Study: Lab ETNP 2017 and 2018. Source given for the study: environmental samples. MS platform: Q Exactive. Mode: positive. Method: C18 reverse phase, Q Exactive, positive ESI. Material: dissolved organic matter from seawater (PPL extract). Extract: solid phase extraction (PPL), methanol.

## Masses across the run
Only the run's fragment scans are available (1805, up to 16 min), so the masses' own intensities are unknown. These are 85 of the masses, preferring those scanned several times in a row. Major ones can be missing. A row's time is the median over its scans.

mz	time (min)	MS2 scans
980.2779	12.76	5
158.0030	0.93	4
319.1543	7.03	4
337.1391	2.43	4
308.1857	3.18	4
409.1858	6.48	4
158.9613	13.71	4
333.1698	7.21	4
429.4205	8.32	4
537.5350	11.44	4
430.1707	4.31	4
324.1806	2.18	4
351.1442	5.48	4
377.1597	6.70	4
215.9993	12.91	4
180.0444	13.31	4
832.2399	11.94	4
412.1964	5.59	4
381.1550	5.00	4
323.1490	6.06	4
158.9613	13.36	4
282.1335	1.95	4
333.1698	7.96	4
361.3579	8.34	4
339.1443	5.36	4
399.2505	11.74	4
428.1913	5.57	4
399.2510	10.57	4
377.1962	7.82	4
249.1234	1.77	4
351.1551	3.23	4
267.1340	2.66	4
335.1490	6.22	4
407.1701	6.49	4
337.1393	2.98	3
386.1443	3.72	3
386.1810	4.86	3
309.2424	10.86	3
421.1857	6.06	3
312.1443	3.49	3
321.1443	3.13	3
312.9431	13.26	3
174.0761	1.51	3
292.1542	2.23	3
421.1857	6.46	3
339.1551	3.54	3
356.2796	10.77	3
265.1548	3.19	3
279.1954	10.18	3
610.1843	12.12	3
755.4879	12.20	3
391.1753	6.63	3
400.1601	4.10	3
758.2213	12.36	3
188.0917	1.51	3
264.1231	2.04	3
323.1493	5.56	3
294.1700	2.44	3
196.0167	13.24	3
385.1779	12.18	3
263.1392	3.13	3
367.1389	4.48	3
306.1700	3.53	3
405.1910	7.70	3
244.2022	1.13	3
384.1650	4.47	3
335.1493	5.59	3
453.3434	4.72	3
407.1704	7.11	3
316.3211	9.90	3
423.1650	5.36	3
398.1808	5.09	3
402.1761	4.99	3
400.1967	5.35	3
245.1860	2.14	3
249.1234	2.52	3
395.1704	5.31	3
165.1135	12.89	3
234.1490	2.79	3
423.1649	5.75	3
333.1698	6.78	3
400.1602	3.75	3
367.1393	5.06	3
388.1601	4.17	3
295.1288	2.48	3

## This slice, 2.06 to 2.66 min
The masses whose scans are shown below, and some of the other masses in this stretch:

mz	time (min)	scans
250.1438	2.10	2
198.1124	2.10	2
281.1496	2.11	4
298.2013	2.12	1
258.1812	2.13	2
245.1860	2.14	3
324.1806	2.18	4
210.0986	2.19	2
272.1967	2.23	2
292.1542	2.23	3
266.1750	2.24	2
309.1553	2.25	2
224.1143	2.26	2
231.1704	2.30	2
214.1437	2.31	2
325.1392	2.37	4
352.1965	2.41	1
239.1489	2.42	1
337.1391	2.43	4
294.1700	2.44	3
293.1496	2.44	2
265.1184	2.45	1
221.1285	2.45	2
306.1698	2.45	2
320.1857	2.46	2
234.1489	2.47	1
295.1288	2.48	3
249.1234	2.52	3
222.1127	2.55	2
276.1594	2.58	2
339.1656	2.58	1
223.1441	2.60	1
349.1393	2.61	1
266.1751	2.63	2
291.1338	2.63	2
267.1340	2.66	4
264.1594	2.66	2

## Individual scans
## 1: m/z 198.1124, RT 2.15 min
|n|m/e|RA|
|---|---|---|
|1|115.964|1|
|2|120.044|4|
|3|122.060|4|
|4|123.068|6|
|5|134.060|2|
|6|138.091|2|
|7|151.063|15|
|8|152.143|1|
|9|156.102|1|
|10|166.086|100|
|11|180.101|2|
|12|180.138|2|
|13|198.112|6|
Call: Likely formula C10H15NO3 ([M+H]+, ion C10H16NO3+). Confidence 0.98.
Annotated peaks: 198.112 = C10H16NO3+ precursor; 166.086 = C9H12NO2+ loss of CH4O; 151.063 = C8H9NO2+•; 120.044 = C7H6NO+

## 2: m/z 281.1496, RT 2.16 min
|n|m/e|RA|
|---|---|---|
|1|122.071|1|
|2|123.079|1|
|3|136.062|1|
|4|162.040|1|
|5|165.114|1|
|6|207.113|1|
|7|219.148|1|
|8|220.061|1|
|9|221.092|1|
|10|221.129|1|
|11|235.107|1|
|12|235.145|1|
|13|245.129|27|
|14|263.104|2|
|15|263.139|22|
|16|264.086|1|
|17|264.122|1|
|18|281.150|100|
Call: Ion formula C14H21N2O4+; adduct and structure open. Confidence 0.99.
Annotated peaks: 281.150 = C14H21N2O4+ precursor; 264.122 = C14H18NO4+ loss of NH3; 263.139 = C14H19N2O3+ loss of H2O; 245.129 = C14H17N2O2+ loss of 2 H2O
Candidates for C14H20N2O4 [M+H]+, with the chance of each: NCCCC(NC(Cc1ccccc1)C(=O)O)C(=O)O (16%); 2,5-bis(propylamino)terephthalic acid, CCCNc1cc(C(=O)O)c(NCCC)cc1C(=O)O (9%); none of these (75%)

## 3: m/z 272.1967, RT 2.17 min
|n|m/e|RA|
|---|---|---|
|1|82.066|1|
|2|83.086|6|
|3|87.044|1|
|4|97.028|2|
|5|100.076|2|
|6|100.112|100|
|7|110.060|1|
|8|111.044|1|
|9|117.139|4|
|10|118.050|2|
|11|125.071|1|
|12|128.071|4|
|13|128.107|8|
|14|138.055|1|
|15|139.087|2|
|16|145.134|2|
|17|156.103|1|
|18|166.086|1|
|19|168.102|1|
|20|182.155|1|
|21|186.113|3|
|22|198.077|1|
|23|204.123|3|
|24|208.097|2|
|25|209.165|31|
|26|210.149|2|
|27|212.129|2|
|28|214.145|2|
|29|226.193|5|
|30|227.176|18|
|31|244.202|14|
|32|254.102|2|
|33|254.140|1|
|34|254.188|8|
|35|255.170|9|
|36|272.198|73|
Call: Likely formula C13H25N3O3 ([M+H]+, ion C13H26N3O3+). Confidence 0.79.
Annotated peaks: 272.198 = C13H26N3O3+ precursor; 255.170 = C13H23N2O3+ loss of NH3; 244.202 = C12H26N3O2+ loss of CO; 227.176 = C12H23N2O2+ loss of CH3NO; 209.165 = C12H21N2O+ loss of CH5NO2; 128.107 = C7H14NO+; 117.139 = C6H17N2+; 100.112 = C6H14N+; 83.086 = C6H11+

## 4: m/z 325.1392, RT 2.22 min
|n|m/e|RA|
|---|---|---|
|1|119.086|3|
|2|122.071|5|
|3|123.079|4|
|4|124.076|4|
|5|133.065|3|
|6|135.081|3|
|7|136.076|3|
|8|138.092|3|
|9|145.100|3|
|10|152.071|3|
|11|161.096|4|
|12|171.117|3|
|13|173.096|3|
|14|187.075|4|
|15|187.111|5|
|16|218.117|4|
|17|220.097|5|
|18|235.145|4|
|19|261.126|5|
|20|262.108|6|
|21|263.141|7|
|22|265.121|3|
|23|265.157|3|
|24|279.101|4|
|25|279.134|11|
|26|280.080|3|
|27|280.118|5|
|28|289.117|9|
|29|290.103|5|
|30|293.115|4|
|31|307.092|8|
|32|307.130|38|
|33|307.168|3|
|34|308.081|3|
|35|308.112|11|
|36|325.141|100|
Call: Ion formula C15H21N2O6+; adduct and structure open. Confidence 0.99.
Annotated peaks: 325.141 = C15H21N2O6+ precursor; 307.130 = C15H19N2O5+ loss of H2O; 290.103 = C15H16NO5+ loss of H2O + NH3; 280.118 = C14H18NO5+ loss of CH3NO; 279.134 = C14H19N2O4+ loss of CH2O2; 262.108 = C14H16NO4+ loss of CH5NO2; 220.097 = C12H14NO3+; 218.117 = C13H16NO2+; 187.111 = C13H15O+; 187.075 = C12H11O2+; 173.096 = C12H13O+; 171.117 = C13H15+; 161.096 = C11H13O+; 152.071 = C8H10NO2+; 145.100 = C11H13+; 138.092 = C8H12NO+; 136.076 = C8H10NO+; 135.081 = C9H11O+; 133.065 = C9H9O+; 124.076 = C7H10NO+; 119.086 = C9H11+

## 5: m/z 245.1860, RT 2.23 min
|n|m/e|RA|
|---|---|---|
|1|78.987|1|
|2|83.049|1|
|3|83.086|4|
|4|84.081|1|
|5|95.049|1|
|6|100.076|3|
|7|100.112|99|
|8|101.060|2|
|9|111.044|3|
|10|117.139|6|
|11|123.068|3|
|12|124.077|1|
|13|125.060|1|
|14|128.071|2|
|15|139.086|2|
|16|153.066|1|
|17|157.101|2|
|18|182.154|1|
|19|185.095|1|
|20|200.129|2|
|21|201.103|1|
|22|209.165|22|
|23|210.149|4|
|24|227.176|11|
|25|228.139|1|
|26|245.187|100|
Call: Likely formula C12H24N2O3 ([M+H]+, ion C12H25N2O3+). Confidence 0.98.
Annotated peaks: 245.187 = C12H25N2O3+ precursor; 227.176 = C12H23N2O2+ loss of H2O; 209.165 = C12H21N2O+ loss of 2 H2O; 117.139 = C6H17N2+; 100.112 = C6H14N+
Candidates for C12H24N2O3 [M+H]+, with the chance of each: 6-(6-aminohexylamino)-6-oxohexanoic acid, NCCCCCCNC(=O)CCCCC(=O)O (in silico) (22%); none of these (78%)

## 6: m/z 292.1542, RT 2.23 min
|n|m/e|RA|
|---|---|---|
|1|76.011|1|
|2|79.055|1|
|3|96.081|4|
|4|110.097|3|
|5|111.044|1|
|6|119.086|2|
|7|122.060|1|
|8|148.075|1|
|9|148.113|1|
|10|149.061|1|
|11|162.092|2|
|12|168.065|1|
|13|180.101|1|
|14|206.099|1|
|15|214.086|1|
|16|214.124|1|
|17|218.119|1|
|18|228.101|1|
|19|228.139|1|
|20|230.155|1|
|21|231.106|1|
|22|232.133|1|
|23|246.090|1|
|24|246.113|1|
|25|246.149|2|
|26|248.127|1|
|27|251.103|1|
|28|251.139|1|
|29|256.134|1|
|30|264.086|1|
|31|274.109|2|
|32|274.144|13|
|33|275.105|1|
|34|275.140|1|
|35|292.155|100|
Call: Likely formula C16H21NO4 ([M+H]+, ion C16H22NO4+). Confidence 0.90.
Annotated peaks: 292.155 = C16H22NO4+ precursor; 274.144 = C16H20NO3+ loss of H2O; 256.134 = C16H18NO2+ loss of 2 H2O; 246.149 = C15H20NO2+ loss of CH2O2; 246.113 = C14H16NO3+ loss of C2H6O; 232.133 = C14H18NO2+ loss of C2H4O2; 228.139 = C15H18NO+ loss of CH2O2 + H2O; 214.086 = C13H12NO2+; 180.101 = C10H14NO2+; 168.065 = C8H10NO3+; 162.092 = C10H12NO+; 149.061 = C9H9O2+; 148.113 = C10H14N+; 148.075 = C9H10NO+; 122.060 = C7H8NO+; 119.086 = C9H11+; 111.044 = C6H7O2+; 110.097 = C7H12N+; 96.081 = C6H10N+

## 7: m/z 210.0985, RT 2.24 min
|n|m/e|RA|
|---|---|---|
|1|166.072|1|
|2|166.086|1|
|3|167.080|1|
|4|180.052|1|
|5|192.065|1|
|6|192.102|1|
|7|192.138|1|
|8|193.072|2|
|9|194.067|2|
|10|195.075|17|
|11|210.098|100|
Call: Likely formula C8H11N5O2 ([M+H]+, ion C8H12N5O2+). Confidence 0.78.
Annotated peaks: 210.098 = C8H12N5O2+ precursor; 195.075 = C7H9N5O2+•; 194.067 = C7H8N5O2+ loss of CH4; 193.072 = C8H9N4O2+ loss of NH3
Candidates for C8H11N5O2 [M+H]+, with the chance of each: 2-amino-6-methoxy-7,9-dimethylpurin-8-one, COc1nc(N)nc2c1n(C)c(=O)n2C (9%); 8-hydroxy-6-imino-1,3,9-trimethylpurin-2-one, Cn1c(=N)c2nc(O)n(C)c2n(C)c1=O (5%); none of these (86%)

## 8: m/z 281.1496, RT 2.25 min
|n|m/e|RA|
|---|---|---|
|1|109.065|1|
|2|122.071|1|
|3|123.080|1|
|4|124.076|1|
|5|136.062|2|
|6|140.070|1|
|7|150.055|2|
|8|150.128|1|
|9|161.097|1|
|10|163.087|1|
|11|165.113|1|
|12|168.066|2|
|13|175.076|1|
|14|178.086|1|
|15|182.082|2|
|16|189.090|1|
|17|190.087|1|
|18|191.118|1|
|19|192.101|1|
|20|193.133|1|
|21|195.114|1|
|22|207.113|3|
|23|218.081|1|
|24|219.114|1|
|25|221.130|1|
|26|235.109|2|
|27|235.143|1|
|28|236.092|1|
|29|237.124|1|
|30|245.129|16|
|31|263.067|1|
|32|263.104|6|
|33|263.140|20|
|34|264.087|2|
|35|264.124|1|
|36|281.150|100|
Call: Ion formula C14H21N2O4+; adduct and structure open. Confidence 0.99.
Annotated peaks: 281.150 = C14H21N2O4+ precursor; 263.140 = C14H19N2O3+ loss of H2O; 245.129 = C14H17N2O2+ loss of 2 H2O; 237.124 = C12H17N2O3+ loss of C2H4O; 236.092 = C12H14NO4+ loss of C2H7N; 235.143 = C13H19N2O2+ loss of CH2O2; 218.081 = C12H12NO3+; 207.113 = C11H15N2O2+ loss of C3H6O2; 193.133 = C11H17N2O+ loss of C3H4O3; 192.101 = C11H14NO2+ loss of C3H7NO2; 191.118 = C11H15N2O+ loss of C3H6O3; 190.087 = C11H12NO2+ loss of C3H9NO2; 182.082 = C9H12NO3+ loss of C5H9NO; 178.086 = C10H12NO2+; 175.076 = C11H11O2+; 168.066 = C8H10NO3+; 163.087 = C9H11N2O+; 161.097 = C11H13O+; 150.128 = C10H16N+; 150.055 = C8H8NO2+; 140.070 = C7H10NO2+; 124.076 = C7H10NO+; 123.080 = C8H11O+
Candidates for C14H20N2O4 [M+H]+, with the chance of each: NCCCC(NC(Cc1ccccc1)C(=O)O)C(=O)O (15%); 2,5-bis(propylamino)terephthalic acid, CCCNc1cc(C(=O)O)c(NCCC)cc1C(=O)O (9%); none of these (76%)

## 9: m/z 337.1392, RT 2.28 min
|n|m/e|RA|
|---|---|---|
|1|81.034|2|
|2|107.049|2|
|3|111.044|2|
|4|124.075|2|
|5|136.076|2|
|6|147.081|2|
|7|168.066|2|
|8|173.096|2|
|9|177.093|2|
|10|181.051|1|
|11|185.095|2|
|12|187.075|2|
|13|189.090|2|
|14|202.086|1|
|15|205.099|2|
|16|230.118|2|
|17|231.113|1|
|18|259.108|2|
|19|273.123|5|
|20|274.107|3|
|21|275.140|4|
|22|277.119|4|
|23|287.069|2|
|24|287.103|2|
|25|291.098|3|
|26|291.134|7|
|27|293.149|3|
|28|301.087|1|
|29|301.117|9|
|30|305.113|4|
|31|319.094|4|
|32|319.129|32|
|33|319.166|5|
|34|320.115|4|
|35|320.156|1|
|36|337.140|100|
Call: Likely formula C16H20N2O6 ([M+H]+, ion C16H21N2O6+). Confidence 0.75.
Annotated peaks: 337.140 = C16H21N2O6+ precursor; 319.129 = C16H19N2O5+ loss of H2O; 305.113 = C15H17N2O5+ loss of CH4O; 293.149 = C15H21N2O4+ loss of CO2; 291.134 = C15H19N2O4+ loss of CH2O2; 291.098 = C14H15N2O5+ loss of C2H6O; 287.103 = C15H15N2O4+; 277.119 = C14H17N2O4+ loss of C2H4O2; 274.107 = C15H16NO4+ loss of CH5NO2; 273.123 = C15H17N2O3+ loss of CH2O2 + H2O; 259.108 = C14H15N2O3+ loss of C2H6O3; 231.113 = C13H15N2O2+; 230.118 = C14H16NO2+; 202.086 = C12H12NO2+; 189.090 = C12H13O2+; 187.075 = C12H11O2+; 181.051 = C9H9O4+; 173.096 = C12H13O+; 168.066 = C8H10NO3+; 147.081 = C10H11O+; 136.076 = C8H10NO+; 124.075 = C7H10NO+; 111.044 = C6H7O2+; 107.049 = C7H7O+; 81.034 = C5H5O+

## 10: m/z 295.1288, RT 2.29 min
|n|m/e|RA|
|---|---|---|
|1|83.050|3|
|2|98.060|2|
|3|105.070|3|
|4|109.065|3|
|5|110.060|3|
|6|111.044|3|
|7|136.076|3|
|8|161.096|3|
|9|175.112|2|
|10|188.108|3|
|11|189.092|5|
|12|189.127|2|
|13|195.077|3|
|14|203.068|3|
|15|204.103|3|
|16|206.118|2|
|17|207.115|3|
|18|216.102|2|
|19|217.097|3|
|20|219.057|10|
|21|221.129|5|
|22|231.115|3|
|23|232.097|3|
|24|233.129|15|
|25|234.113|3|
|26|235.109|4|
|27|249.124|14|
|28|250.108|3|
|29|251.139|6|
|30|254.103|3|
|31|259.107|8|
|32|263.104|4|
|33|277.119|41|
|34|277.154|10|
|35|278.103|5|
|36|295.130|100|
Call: Ion formula C14H19N2O5+; adduct and structure open. Confidence 1.00.
Annotated peaks: 295.130 = C14H19N2O5+ precursor; 278.103 = C14H16NO5+ loss of NH3; 277.119 = C14H17N2O4+ loss of H2O; 263.104 = C13H15N2O4+ loss of CH4O; 259.107 = C14H15N2O3+ loss of 2 H2O; 254.103 = C12H16NO5+ loss of C2H3N; 251.139 = C13H19N2O3+ loss of CO2; 250.108 = C13H16NO4+ loss of CH3NO; 249.124 = C13H17N2O3+ loss of CH2O2; 235.109 = C12H15N2O3+ loss of C2H4O2; 234.113 = C13H16NO3+ loss of CH3NO2; 233.129 = C13H17N2O2+ loss of CH2O3; 232.097 = C13H14NO3+ loss of CH5NO2; 221.129 = C12H17N2O2+ loss of C2H2O3; 217.097 = C12H13N2O2+ loss of C2H6O3; 216.102 = C13H14NO2+ loss of CH5NO3; 206.118 = C12H16NO2+ loss of C2H3NO3; 195.077 = C9H11N2O3+; 189.127 = C13H17O+; 189.092 = C12H13O2+; 188.108 = C12H14NO+; 175.112 = C12H15O+; 161.096 = C11H13O+; 136.076 = C8H10NO+; 111.044 = C6H7O2+; 110.060 = C6H8NO+; 109.065 = C7H9O+; 105.070 = C8H9+; 98.060 = C5H8NO+; 83.050 = C5H7O+

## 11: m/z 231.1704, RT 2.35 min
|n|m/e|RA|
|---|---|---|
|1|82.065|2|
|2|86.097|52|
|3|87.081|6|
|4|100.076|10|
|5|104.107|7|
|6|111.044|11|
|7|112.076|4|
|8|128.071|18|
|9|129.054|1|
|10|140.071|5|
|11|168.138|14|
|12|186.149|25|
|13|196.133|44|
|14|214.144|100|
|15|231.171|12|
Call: Likely formula C11H22N2O3 ([M+H]+, ion C11H23N2O3+). Confidence 0.73.
Annotated peaks: 231.171 = C11H23N2O3+ precursor; 214.144 = C11H20NO3+ loss of NH3; 196.133 = C11H18NO2+ loss of H2O + NH3; 186.149 = C10H20NO2+ loss of CH3NO; 168.138 = C10H18NO+ loss of CH5NO2; 128.071 = C6H10NO2+; 111.044 = C6H7O2+; 104.107 = C5H14NO+; 100.076 = C5H10NO+; 87.081 = C5H11O+; 86.097 = C5H12N+
Candidates for C11H22N2O3 [M+H]+, with the chance of each: NC(=O)CCCCC(=O)NCCCCCO (in silico) (14%); none of these (86%)

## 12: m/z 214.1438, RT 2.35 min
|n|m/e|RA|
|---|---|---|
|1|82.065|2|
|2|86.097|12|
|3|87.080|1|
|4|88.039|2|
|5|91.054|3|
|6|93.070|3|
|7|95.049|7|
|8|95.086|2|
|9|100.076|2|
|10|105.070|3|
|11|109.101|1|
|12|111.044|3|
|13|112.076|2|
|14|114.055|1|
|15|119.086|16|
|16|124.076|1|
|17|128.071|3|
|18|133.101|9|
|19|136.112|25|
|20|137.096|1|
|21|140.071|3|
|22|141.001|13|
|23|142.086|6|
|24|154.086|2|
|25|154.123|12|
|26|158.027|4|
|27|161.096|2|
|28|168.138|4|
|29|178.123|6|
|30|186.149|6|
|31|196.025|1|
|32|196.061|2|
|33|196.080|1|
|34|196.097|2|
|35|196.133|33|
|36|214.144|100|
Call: Comes out with scan 11, and together they fit one molecule, C11H22N2O3, as [M+H]+ there and [M+H-NH3]+ here. That would make the ion C11H20NO3+.
Annotated peaks: 214.144 = C11H20NO3+ precursor; 196.133 = C11H18NO2+ loss of H2O; 186.149 = C10H20NO2+ loss of CO; 178.123 = C11H16NO+ loss of 2 H2O; 168.138 = C10H18NO+ loss of CH2O2; 161.096 = C11H13O+ loss of 2 H2O + NH3; 154.123 = C9H16NO+ loss of C2H4O2; 154.086 = C8H12NO2+ loss of C3H8O; 142.086 = C7H12NO2+ loss of C4H8O; 140.071 = C7H10NO2+ loss of C4H10O; 137.096 = C9H13O+ loss of C2H7NO2; 136.112 = C9H14N+ loss of C2H6O3; 133.101 = C10H13+; 128.071 = C6H10NO2+ loss of C5H10O; 124.076 = C7H10NO+ loss of C4H10O2; 119.086 = C9H11+; 112.076 = C6H10NO+; 111.044 = C6H7O2+; 105.070 = C8H9+; 100.076 = C5H10NO+; 95.086 = C7H11+; 95.049 = C6H7O+; 93.070 = C7H9+; 91.054 = C7H7+; 88.039 = C3H6NO2+; 86.097 = C5H12N+; 82.065 = C5H8N+

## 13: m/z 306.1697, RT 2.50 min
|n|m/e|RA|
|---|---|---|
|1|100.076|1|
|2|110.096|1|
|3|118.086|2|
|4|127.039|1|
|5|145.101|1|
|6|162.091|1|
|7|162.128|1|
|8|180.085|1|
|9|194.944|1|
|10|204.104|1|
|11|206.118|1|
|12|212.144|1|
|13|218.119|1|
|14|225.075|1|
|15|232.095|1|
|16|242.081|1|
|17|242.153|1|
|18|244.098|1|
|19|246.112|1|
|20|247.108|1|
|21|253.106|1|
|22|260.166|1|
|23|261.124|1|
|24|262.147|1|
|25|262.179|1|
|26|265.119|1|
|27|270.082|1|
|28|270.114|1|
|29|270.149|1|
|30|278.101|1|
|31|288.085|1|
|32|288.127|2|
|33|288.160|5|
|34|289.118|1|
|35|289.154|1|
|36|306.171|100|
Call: Ion formula C17H24NO4+; adduct and structure open.

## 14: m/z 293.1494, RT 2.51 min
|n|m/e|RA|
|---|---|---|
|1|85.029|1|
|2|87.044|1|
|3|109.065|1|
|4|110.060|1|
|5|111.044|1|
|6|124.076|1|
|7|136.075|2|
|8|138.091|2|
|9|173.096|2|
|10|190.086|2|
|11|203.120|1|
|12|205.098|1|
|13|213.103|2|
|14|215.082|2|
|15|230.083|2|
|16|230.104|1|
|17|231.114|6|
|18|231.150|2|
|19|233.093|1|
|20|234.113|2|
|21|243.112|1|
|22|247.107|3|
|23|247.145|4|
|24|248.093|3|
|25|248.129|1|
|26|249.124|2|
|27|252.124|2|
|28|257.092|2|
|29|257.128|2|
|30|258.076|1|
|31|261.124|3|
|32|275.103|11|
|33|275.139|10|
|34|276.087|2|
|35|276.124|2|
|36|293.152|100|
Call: Mass differences fit H2O to 275.139, CH4O to 261.124, C2H7N to 248.093, CH2O2 to 247.145. Fragments with one fitting formula: 138.091 C8H12NO+, 136.075 C8H10NO+, 124.076 C7H10NO+, 111.044 C6H7O2+, 110.060 C6H8NO+, 109.065 C7H9O+, 87.044 C4H7O2+, 85.029 C4H5O2+. No formula scored well. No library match.

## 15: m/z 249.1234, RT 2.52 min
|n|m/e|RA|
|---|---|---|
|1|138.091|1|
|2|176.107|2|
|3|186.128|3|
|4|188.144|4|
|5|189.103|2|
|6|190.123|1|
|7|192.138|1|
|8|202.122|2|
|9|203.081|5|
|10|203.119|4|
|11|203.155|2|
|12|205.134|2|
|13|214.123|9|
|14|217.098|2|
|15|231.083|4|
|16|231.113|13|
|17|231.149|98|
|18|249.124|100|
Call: Ion formula C13H17N2O3+; adduct and structure open.

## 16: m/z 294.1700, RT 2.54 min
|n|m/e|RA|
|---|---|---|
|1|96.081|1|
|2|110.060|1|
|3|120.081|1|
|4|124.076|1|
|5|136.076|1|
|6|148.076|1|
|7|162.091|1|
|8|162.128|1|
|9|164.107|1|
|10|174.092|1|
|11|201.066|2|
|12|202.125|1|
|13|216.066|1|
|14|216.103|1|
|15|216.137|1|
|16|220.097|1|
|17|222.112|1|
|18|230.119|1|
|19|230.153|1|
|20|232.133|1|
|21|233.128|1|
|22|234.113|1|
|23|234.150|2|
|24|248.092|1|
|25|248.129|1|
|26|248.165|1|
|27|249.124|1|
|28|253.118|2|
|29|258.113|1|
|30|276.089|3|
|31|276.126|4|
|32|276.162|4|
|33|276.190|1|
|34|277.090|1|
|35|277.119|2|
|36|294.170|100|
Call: Tentative composition C16H24NO4+.

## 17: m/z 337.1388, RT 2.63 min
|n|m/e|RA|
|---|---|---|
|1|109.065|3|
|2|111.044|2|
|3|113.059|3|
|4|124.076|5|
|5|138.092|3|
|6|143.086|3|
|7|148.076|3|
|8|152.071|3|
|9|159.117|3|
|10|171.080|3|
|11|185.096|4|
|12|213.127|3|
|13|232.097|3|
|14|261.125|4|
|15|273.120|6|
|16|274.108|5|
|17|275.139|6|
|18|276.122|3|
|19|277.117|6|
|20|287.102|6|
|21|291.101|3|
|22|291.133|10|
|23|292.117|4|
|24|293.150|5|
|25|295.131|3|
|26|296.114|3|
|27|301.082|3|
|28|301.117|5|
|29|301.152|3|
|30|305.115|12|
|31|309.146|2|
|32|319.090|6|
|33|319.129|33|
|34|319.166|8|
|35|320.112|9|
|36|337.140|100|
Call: Tentative composition C16H21N2O6+. A better scan would help confirm this. Confidence 0.90.
Annotated peaks: 337.140 = C16H21N2O6+ precursor; 320.112 = C16H18NO6+ loss of NH3; 319.129 = C16H19N2O5+ loss of H2O; 296.114 = C14H18NO6+ loss of C2H3N; 293.150 = C15H21N2O4+ loss of CO2; 292.117 = C15H18NO5+ loss of CH3NO; 287.102 = C15H15N2O4+; 275.139 = C15H19N2O3+ loss of CH2O3; 274.108 = C15H16NO4+ loss of CH5NO2; 273.120 = C12H19NO6+•; 232.097 = C13H14NO3+; 213.127 = C15H17O+; 185.096 = C13H13O+; 171.080 = C12H11O+; 159.117 = C12H15+; 152.071 = C8H10NO2+; 148.076 = C9H10NO+; 143.086 = C11H11+; 138.092 = C8H12NO+; 124.076 = C7H10NO+; 113.059 = C6H9O2+; 111.044 = C6H7O2+; 109.065 = C7H9O+

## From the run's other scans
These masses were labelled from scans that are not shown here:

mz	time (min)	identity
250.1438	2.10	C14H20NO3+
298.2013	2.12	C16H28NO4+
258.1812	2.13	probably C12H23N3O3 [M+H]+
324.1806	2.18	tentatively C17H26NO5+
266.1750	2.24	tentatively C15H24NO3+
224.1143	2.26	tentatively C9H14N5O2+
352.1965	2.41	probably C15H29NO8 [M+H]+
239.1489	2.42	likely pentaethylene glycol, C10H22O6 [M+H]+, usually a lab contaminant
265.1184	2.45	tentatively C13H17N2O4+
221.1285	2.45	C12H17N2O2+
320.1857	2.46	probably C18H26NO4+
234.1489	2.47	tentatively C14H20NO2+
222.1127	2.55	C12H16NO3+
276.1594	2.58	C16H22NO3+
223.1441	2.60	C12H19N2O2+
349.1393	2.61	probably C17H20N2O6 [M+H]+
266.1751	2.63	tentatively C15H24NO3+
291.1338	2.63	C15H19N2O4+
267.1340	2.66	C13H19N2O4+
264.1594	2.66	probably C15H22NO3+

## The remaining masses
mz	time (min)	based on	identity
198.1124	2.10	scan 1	probably C10H15NO3 [M+H]+
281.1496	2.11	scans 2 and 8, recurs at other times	C14H21N2O4+ (perhaps background, or a peak's tail)
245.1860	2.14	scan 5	probably C12H24N2O3 [M+H]+
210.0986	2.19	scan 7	probably C8H11N5O2 [M+H]+
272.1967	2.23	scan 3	probably C13H25N3O3 [M+H]+
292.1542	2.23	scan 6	probably C16H21NO4 [M+H]+
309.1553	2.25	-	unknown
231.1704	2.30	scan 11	probably C11H22N2O3 [M+H]+
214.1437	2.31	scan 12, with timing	probably [M+H-NH3]+ of the molecule that gives 231.1704 (C11H22N2O3)
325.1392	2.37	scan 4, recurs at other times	C15H21N2O6+ (perhaps background, or a peak's tail)
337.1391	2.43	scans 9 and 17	probably C16H20N2O6 [M+H]+
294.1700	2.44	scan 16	tentatively C16H24NO4+
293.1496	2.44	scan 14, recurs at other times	unknown (perhaps background, or a peak's tail)
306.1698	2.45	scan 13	probably C17H24NO4+
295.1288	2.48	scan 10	C14H19N2O5+
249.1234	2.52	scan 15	probably C13H17N2O3+
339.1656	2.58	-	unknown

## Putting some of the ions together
- At 2.30 min, 2 masses probably come from one molecule, C11H22N2O3: 231.1704 [M+H]+ and 214.1437 [M+H-NH3]+.